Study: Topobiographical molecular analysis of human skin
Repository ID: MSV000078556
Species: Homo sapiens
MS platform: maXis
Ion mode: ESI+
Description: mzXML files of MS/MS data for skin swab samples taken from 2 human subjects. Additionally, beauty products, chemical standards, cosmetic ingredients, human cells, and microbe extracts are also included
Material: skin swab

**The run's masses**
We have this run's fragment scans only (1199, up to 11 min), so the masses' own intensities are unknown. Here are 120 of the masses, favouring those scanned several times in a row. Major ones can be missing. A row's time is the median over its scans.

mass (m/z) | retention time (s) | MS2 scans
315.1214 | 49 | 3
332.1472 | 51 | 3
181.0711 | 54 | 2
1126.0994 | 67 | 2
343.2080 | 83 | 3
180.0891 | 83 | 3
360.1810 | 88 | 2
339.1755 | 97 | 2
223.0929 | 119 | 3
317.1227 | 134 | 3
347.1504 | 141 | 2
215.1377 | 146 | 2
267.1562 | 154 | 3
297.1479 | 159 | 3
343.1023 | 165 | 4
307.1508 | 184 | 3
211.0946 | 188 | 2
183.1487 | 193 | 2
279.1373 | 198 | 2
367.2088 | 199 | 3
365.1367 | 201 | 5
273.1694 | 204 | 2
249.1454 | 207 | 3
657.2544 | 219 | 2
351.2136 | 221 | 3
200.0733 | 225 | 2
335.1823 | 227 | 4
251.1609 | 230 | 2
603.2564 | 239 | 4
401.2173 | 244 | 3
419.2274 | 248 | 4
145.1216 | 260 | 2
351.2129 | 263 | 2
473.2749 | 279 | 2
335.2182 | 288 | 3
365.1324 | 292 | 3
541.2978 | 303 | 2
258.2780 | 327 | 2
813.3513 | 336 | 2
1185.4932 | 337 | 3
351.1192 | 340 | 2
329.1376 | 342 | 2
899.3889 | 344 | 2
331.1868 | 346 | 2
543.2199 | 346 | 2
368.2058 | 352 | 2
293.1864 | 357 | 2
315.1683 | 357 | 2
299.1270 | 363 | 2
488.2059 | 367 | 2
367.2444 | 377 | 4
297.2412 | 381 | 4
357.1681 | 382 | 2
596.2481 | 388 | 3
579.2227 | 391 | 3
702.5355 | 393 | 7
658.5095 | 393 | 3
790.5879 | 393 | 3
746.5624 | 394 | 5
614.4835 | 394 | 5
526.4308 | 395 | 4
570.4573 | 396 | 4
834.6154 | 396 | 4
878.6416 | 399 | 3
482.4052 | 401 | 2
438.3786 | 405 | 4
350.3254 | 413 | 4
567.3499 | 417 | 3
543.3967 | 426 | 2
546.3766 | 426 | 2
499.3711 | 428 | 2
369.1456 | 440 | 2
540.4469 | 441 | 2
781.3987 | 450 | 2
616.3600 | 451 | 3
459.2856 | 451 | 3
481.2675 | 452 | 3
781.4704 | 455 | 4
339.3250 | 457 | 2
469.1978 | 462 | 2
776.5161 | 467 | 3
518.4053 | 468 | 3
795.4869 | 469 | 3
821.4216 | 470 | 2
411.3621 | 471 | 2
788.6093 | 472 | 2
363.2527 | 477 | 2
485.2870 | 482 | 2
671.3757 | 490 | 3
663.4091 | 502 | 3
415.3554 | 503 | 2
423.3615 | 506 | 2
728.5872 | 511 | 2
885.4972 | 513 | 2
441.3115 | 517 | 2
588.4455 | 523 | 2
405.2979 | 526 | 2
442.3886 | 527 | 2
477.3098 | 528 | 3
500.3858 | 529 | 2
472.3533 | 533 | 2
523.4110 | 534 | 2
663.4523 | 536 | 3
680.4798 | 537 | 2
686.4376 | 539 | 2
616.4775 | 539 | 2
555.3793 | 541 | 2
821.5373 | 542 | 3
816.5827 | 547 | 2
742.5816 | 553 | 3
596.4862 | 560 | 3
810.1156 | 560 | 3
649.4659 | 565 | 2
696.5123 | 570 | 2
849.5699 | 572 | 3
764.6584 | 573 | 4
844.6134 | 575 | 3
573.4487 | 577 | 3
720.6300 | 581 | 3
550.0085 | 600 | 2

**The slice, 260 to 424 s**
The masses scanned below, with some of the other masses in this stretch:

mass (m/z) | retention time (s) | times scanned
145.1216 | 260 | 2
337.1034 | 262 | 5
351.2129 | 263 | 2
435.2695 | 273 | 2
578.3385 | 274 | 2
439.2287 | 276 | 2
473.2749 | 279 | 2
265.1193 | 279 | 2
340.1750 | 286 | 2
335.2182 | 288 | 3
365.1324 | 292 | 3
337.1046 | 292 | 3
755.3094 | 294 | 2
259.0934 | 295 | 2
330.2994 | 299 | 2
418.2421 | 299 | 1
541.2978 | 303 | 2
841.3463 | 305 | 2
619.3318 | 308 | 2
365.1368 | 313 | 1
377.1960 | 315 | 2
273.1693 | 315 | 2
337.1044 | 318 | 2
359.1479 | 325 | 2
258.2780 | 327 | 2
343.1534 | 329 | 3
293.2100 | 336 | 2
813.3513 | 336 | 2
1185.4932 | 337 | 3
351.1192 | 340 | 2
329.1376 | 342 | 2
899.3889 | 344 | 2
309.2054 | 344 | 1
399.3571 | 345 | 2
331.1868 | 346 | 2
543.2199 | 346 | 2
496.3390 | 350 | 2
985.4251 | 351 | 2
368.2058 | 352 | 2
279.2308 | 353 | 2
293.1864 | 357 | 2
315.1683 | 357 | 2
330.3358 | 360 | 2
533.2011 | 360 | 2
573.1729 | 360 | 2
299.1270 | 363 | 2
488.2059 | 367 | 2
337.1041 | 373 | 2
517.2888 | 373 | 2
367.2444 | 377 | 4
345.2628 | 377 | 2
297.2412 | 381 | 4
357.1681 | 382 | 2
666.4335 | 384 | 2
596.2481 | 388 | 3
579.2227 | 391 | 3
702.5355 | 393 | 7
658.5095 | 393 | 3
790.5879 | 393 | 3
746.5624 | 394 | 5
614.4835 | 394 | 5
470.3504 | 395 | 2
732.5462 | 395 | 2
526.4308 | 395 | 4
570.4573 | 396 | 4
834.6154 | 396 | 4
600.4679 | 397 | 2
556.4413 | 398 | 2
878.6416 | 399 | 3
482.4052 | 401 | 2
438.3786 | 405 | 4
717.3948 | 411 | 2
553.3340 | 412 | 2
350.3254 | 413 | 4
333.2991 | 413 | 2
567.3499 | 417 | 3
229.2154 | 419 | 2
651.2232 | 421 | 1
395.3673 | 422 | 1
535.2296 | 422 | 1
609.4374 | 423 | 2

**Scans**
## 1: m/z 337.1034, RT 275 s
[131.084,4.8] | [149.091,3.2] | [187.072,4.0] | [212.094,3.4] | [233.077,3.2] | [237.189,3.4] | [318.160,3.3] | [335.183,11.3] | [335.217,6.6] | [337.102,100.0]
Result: Ion formula probably C18H18NaO5+. Another ion of the same compound would help confirm this.

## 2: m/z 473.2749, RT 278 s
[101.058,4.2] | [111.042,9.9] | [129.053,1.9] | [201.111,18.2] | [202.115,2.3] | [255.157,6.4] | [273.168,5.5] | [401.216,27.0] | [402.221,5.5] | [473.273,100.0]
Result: Ion formula probably C24H41O9+. Another ion of the same compound would help confirm this. (p = 0.82).
Annotated peaks:
  101.058 = C5H9O2+
  111.042 = C6H7O2+
  129.053 = C6H9O3+
  201.111 = C10H17O4+
  255.157 = C14H23O4+
  273.168 = C14H25O5+
  401.216 = C20H33O8+ (C4H8O lost)
  473.273 = precursor

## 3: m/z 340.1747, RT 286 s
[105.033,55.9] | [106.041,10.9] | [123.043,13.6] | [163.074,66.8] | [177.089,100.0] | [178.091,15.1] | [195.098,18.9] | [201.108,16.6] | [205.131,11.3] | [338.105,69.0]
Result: Likely formula C17H22O6 ([M+NH4]+, ion C17H26NO6+). A better scan would help confirm this. (p = 0.83).
Annotated peaks:
  105.033 = C7H5O+
  123.043 = C7H7O2+
  163.074 = C10H11O2+ (C7H15NO4 lost)
  177.089 = C11H13O2+ (C6H13NO4 lost)

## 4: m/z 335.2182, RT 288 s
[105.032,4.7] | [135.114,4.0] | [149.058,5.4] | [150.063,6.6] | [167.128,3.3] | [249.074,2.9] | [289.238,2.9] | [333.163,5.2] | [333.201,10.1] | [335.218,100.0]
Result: Ion formula probably C20H31O4+. A better scan would help confirm this.

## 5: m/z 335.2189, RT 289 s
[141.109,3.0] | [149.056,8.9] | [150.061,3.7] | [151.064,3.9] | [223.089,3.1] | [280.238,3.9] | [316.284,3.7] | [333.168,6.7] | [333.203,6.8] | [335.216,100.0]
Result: Ion formula probably C20H31O4+. A better scan would help confirm this.

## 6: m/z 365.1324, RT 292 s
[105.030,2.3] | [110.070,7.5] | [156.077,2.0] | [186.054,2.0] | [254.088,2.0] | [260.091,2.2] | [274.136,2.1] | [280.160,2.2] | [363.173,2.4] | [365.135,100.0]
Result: Ion formula probably C20H22NaO5+. Another ion of the same compound would help confirm this.

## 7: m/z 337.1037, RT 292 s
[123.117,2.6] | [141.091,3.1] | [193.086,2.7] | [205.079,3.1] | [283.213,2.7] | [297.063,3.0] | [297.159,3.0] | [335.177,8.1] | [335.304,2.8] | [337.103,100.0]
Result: Ion formula C18H18NaO5+; adduct and structure open. Another ion of the same compound would help confirm this.

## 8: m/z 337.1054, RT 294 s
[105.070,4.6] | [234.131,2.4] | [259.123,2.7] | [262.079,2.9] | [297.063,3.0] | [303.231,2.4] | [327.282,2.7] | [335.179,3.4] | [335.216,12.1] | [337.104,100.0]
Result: Ion formula probably C18H18NaO5+. Another ion of the same compound would help confirm this.

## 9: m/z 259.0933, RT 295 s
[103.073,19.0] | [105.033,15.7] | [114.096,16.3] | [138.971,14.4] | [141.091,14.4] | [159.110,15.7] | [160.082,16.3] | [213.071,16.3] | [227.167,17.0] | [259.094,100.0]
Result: Ion formula C13H16NaO4+; adduct and structure open. Another ion of the same compound would help confirm this.

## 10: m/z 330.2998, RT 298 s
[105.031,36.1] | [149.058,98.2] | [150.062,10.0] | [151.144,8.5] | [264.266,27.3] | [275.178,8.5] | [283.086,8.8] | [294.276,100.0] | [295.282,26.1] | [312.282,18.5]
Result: Ion formula probably C19H40NO3+. Much of the strong signal is not assigned to this ion.

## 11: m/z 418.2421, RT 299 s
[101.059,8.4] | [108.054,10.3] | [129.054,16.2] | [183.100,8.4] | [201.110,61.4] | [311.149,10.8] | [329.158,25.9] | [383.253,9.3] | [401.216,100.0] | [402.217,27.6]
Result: Ion formula C20H36NO8+; adduct and structure open. (p = 1.00).
Annotated peaks:
  101.059 = C5H9O2+
  129.054 = C6H9O3+
  183.100 = C10H15O3+
  201.110 = C10H17O4+
  329.158 = C16H25O7+ (C4H11NO lost)
  401.216 = C20H33O8+ (NH3 lost)

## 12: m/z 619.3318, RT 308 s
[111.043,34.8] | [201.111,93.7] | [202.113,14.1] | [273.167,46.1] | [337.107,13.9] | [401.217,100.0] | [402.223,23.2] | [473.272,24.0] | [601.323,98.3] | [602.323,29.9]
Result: Likely formula C30H50O13 ([M+H]+, ion C30H51O13+). (p = 0.77).
Annotated peaks:
  111.043 = C6H7O2+
  201.111 = C10H17O4+
  273.167 = C14H25O5+
  337.107 = C20H17O5+
  401.217 = C20H33O8+
  473.272 = C24H41O9+ (C6H10O4 lost)
  601.323 = C30H49O12+ (H2O lost)

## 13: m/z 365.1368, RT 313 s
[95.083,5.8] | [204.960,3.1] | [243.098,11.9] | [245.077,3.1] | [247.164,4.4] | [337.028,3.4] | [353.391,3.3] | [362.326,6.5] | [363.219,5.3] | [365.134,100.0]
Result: Ion formula probably C20H22NaO5+.

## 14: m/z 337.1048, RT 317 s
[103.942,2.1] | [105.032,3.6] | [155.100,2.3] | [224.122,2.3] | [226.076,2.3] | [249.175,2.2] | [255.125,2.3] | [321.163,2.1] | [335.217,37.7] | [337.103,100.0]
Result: Ion formula probably C18H18NaO5+. Another ion of the same compound would help confirm this.

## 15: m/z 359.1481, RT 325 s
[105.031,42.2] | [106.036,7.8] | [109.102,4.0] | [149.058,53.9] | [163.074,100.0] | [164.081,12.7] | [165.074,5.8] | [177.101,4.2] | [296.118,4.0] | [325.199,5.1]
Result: Ion formula probably C20H23O6+. (p = 0.60).
Annotated peaks:
  105.031 = C7H5O+
  109.102 = C8H13+
  149.058 = C9H9O2+
  163.074 = C10H11O2+ (C10H12O4 lost)
  165.074 = C6H13O5+ (C14H10O lost)

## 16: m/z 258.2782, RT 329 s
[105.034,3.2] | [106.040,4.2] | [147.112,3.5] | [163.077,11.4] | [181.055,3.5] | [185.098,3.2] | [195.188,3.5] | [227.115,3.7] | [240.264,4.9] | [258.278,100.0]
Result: Ion formula probably C16H36NO+. A better scan would help confirm this.

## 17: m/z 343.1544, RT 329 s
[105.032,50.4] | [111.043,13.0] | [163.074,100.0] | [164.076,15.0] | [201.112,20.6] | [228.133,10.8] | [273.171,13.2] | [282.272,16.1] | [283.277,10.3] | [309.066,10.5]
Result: Likely Di(propylene glycol) dibenzoate, CC(COCC(C)OC(=O)c1ccccc1)OC(=O)c1ccccc1 or a close isomer (C20H22O5, [M+H]+). (p = 0.75).
Candidates for C20H22O5 [M+H]+, with the chance of each:
  Di(propylene glycol) dibenzoate, CC(COCC(C)OC(=O)c1ccccc1)OC(=O)c1ccccc1 0.43
  3-(3-benzoyloxypropoxy)propyl benzoate, O=C(OCCCOCCCOC(=O)c1ccccc1)c1ccccc1 0.09
  2-(2-benzoyloxypropoxy)propyl benzoate, CC(COC(=O)c1ccccc1)OCC(C)OC(=O)c1ccccc1 0.07
  something else 0.41
Annotated peaks:
  105.032 = C7H5O+
  111.043 = C6H7O2+
  163.074 = C10H11O2+ (C10H12O3 lost)
  201.112 = C10H17O4+ (C10H6O lost)

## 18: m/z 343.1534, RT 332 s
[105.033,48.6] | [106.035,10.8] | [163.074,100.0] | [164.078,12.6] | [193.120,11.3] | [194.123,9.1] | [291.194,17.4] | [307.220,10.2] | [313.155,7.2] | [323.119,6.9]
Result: Likely Di(propylene glycol) dibenzoate, CC(COCC(C)OC(=O)c1ccccc1)OC(=O)c1ccccc1 or a close isomer (C20H22O5, [M+H]+). (p = 0.75).
Candidates for C20H22O5 [M+H]+, with the chance of each:
  Di(propylene glycol) dibenzoate, CC(COCC(C)OC(=O)c1ccccc1)OC(=O)c1ccccc1 0.43
  3-(3-benzoyloxypropoxy)propyl benzoate, O=C(OCCCOCCCOC(=O)c1ccccc1)c1ccccc1 0.08
  2-(2-benzoyloxypropoxy)propyl benzoate, CC(COC(=O)c1ccccc1)OCC(C)OC(=O)c1ccccc1 0.08
  something else 0.41
Annotated peaks:
  105.033 = C7H5O+
  163.074 = C10H11O2+ (C10H12O3 lost)
  193.120 = C12H17O2+ (C8H6O3 lost)

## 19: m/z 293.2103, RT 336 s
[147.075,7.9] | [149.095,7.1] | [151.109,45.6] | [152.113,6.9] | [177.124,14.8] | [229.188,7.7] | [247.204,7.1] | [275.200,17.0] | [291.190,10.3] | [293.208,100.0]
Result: Ion formula probably C18H29O3+.

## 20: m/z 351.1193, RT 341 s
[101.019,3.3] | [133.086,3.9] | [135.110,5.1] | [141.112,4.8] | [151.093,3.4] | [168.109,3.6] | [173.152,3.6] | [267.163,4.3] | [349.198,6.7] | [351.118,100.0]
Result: Ion formula C19H20NaO5+; adduct and structure open. Another ion of the same compound would help confirm this.

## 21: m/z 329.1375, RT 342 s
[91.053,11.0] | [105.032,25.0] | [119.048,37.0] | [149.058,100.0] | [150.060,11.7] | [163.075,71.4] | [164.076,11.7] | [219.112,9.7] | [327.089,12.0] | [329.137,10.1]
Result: Tentatively 2-(2-benzoyloxyethoxy)ethyl 4-methylbenzoate, Cc1ccc(C(=O)OCCOCCOC(=O)c2ccccc2)cc1 (C19H20O5, [M+H]+). (p = 0.55).
Candidates for C19H20O5 [M+H]+, with the chance of each:
  2-(2-benzoyloxyethoxy)ethyl 4-methylbenzoate, Cc1ccc(C(=O)OCCOCCOC(=O)c2ccccc2)cc1 0.55
  something else 0.45
Annotated peaks:
  91.053 = C7H7+
  105.032 = C7H5O+
  119.048 = C8H7O+
  149.058 = C9H9O2+ (C10H12O3 lost)
  163.075 = C10H11O2+ (C9H10O3 lost)
  329.137 = precursor

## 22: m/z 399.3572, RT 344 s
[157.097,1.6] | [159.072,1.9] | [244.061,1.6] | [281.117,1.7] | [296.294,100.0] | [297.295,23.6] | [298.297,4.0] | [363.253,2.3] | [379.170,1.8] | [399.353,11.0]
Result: Likely pendecamaine, CCCCCCCCCCCCCCCC(=O)NCCC[N+](C)(C)CC(=O)[O-] or a close isomer (C23H46N2O3, [M+H]+). (p = 0.78). Likely class: Carboxylic acids and derivatives.
Annotated peaks:
  296.294 = C19H38NO+ (C4H9NO2 lost)
  399.353 = precursor

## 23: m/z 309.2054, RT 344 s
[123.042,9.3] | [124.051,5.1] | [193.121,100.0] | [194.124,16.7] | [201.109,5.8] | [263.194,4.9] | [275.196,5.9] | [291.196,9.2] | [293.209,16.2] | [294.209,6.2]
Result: Tentatively the lipid FA 18:4;O2 (C18H28O4, [M+H]+). (p = 0.52).
Annotated peaks:
  123.042 = C7H7O2+ (C11H22O2 lost)
  193.121 = C12H17O2+ (C6H12O2 lost)
  201.109 = C10H17O4+ (C8H12 lost)
  291.196 = C18H27O3+ (H2O lost)

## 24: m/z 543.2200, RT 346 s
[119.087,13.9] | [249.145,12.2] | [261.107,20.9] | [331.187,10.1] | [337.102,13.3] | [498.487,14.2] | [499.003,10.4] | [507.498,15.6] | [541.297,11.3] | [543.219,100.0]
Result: Ion formula probably C27H36NaO10+.

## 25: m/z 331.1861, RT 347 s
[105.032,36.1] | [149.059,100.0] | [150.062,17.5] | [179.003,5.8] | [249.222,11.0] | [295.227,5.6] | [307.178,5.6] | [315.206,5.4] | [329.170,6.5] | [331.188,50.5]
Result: Appears at about the same time as scan 23, and the two masses fit one molecule, C18H28O4, as [M+H]+ there and [M+Na]+ here. That would make the ion C18H28NaO4+.
Candidates for C18H28O4 [M+Na]+, with the chance of each:
  2-(2-heptoxyethoxy)ethyl benzoate, CCCCCCCOCCOCCOC(=O)c1ccccc1 0.24
  something else 0.76
Annotated peaks:
  105.032 = C7H5O+
  149.059 = C9H9O2+ (C9H19NaO2 lost)
  331.188 = precursor

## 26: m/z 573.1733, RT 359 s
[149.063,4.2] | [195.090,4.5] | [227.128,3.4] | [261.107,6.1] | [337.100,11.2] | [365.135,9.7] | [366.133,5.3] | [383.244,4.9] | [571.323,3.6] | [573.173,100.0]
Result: Ion formula C30H30NaO10+; adduct and structure open. Another ion of the same compound would help confirm this.

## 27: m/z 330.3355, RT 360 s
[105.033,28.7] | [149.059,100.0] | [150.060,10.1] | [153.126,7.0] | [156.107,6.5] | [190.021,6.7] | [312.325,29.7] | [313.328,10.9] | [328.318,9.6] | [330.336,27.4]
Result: Ion formula probably C20H44NO2+. A better scan would help confirm this.

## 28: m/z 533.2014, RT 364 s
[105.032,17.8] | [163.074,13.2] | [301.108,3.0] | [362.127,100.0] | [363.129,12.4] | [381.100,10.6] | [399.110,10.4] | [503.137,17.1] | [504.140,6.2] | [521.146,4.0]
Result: Tentatively C#CCN(Cc1cc2c(=O)[nH]c(C)nc2cc1C)c1ccc(C(=O)NC(CCc2nn[nH]n2)C(=O)O)c(F)c1 (C26H25FN8O4, [M+H]+). A better scan would help confirm this. (p = 0.55).
Candidates for C26H25FN8O4 [M+H]+, with the chance of each:
  C#CCN(Cc1cc2c(=O)[nH]c(C)nc2cc1C)c1ccc(C(=O)NC(CCc2nn[nH]n2)C(=O)O)c(F)c1 0.55
  something else 0.45

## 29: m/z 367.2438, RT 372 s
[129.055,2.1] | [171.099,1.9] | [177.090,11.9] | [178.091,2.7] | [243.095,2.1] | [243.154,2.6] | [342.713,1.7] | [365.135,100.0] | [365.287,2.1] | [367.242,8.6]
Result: Ion formula C19H36NaO5+; adduct and structure open. Another ion of the same compound would help confirm this. Much of the strong signal is not assigned to this ion.

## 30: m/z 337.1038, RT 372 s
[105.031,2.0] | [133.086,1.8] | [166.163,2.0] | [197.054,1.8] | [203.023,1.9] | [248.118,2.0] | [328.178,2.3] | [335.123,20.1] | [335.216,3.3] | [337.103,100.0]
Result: Ion formula probably C18H18NaO5+. Another ion of the same compound would help confirm this.

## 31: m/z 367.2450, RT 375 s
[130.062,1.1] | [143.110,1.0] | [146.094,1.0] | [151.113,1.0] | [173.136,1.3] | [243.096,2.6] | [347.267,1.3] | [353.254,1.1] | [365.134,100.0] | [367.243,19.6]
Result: Ion formula C19H36NaO5+; adduct and structure open. Another ion of the same compound would help confirm this. Much of the strong signal is not assigned to this ion.

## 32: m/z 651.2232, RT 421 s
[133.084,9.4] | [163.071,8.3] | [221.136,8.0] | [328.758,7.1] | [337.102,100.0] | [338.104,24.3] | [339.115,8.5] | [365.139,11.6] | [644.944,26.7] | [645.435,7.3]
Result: Ion formula probably C36H36NaO10+. A better scan would help confirm this. (p = 0.88).
Annotated peaks:
  163.071 = C8H12NaO2+

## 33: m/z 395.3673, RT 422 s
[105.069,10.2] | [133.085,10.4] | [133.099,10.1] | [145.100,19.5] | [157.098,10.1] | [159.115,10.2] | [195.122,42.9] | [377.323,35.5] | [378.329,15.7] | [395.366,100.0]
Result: Ion formula probably C29H47+. A better scan would help confirm this.

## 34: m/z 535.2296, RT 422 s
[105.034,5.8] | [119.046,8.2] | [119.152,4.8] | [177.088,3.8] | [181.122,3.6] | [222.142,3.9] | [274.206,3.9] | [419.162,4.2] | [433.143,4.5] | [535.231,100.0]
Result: Ion formula probably C29H36NaO8+. Another ion of the same compound would help confirm this.

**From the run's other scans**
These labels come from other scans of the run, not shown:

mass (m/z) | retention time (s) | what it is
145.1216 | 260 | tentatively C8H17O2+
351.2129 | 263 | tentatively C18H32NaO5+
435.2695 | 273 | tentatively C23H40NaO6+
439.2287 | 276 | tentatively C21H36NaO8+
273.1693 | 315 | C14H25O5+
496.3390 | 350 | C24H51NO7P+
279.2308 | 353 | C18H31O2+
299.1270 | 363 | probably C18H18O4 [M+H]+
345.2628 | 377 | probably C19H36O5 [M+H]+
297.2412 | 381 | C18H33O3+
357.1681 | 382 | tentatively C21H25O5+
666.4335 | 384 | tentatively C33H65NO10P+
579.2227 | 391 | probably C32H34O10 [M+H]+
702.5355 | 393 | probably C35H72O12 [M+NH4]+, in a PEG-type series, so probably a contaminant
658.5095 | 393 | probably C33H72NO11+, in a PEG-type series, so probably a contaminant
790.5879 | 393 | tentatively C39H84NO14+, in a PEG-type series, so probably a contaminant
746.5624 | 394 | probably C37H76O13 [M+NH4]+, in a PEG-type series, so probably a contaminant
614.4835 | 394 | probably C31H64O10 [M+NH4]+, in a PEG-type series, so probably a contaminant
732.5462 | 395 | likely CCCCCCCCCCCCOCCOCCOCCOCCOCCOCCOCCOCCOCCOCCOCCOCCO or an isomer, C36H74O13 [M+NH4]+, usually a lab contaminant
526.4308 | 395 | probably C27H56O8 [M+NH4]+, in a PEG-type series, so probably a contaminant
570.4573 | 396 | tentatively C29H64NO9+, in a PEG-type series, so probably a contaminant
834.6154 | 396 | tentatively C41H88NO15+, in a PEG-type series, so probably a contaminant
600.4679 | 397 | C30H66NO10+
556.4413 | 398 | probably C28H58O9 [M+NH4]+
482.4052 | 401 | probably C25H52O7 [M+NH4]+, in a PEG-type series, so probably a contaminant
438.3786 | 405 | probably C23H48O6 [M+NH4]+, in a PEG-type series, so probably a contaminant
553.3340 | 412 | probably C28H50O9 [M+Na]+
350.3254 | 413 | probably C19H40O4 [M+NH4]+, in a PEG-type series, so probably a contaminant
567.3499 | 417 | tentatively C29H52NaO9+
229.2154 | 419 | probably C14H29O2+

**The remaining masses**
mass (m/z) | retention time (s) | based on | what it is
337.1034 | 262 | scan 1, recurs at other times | tentatively C18H18NaO5+ (perhaps background, or a peak's tail)
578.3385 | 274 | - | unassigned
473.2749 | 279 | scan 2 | tentatively C24H41O9+
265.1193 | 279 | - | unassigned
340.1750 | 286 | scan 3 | probably C17H22O6 [M+NH4]+
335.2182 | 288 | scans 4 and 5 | tentatively C20H31O4+
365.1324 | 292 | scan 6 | tentatively C20H22NaO5+
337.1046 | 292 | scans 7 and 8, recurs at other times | probably C18H18NaO5+ (perhaps background, or a peak's tail)
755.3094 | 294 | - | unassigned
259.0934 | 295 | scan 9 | probably C13H16NaO4+
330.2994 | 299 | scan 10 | tentatively C19H40NO3+ (the spectrum may be mixed)
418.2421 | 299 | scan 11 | C20H36NO8+
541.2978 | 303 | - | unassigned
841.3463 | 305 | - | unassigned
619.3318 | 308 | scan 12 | probably C30H50O13 [M+H]+
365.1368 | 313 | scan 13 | tentatively C20H22NaO5+
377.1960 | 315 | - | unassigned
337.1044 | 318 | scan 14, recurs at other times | tentatively C18H18NaO5+ (perhaps background, or a peak's tail)
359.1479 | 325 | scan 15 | tentatively C20H23O6+
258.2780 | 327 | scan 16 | tentatively C16H36NO+
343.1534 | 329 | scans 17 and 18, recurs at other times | likely Di(propylene glycol) dibenzoate or an isomer, C20H22O5 [M+H]+, usually a lab contaminant (perhaps background, or a peak's tail)
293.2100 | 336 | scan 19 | tentatively C18H29O3+
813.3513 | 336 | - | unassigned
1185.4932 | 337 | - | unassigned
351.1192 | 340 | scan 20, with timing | probably [M+Na]+ of the molecule that gives 329.1376 (tentatively 2-(2-benzoyloxyethoxy)ethyl 4-methylbenzoate), usually a lab contaminant
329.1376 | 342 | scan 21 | tentatively 2-(2-benzoyloxyethoxy)ethyl 4-methylbenzoate, C19H20O5 [M+H]+, usually a lab contaminant
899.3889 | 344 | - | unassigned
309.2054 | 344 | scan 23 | tentatively FA 18:4;O2, C18H28O4 [M+H]+
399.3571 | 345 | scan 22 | likely pendecamaine or an isomer, C23H46N2O3 [M+H]+, usually a lab contaminant
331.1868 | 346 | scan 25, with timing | probably [M+Na]+ of the molecule that gives 309.2054 (tentatively FA 18:4;O2)
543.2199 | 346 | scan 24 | tentatively C27H36NaO10+
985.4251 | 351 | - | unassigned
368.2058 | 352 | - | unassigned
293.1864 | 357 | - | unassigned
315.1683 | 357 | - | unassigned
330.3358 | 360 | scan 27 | tentatively C20H44NO2+
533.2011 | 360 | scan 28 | tentatively C#CCN(Cc1cc2c(=O)[nH]c(C)nc2cc1C)c1ccc(C(=O)NC(CCc2nn[nH]n2)C(=O)O)c(F)c1, C26H25FN8O4 [M+H]+
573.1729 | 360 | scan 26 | probably C30H30NaO10+
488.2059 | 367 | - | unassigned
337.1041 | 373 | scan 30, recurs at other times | tentatively C18H18NaO5+ (perhaps background, or a peak's tail)
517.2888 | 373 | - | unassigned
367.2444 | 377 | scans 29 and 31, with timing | probably [M+Na]+ of the molecule that gives 345.2628 (C19H36O5)
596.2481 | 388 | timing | probably [M+NH4]+ of the molecule that gives 579.2227 (C32H34O10)
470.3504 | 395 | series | likely a PEG-type polymer or detergent, one of a series with steps of C2H4O
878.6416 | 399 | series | likely a PEG-type polymer or detergent, one of a series with steps of C2H4O
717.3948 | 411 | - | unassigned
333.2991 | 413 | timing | probably [M+H]+ of the molecule that gives 350.3254 (C19H40O4), in a PEG-type series, so probably a contaminant
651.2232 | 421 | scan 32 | tentatively C36H36NaO10+
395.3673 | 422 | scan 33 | tentatively C29H47+
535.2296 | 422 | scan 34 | tentatively C29H36NaO8+
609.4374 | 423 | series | likely a PEG-type polymer or detergent, one of a series with steps of C2H4O

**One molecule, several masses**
- At 342 s, 2 masses probably come from one molecule, tentatively 2-(2-benzoyloxyethoxy)ethyl 4-methylbenzoate (C19H20O5), usually a lab contaminant: 329.1376 [M+H]+ and 351.1192 [M+Na]+.
- At 344 s, 2 masses probably come from one molecule, tentatively FA 18:4;O2 (C18H28O4): 309.2054 [M+H]+ and 331.1868 [M+Na]+.
- At 377 s, 2 masses probably come from one molecule, C19H36O5: 345.2628 [M+H]+ and 367.2444 [M+Na]+.
- At 391 s, 2 masses probably come from one molecule, C32H34O10: 579.2227 [M+H]+ and 596.2481 [M+NH4]+.
- At 413 s, 2 masses probably come from one molecule, C19H40O4, in a PEG-type series, so probably a contaminant: 350.3254 [M+NH4]+ and 333.2991 [M+H]+.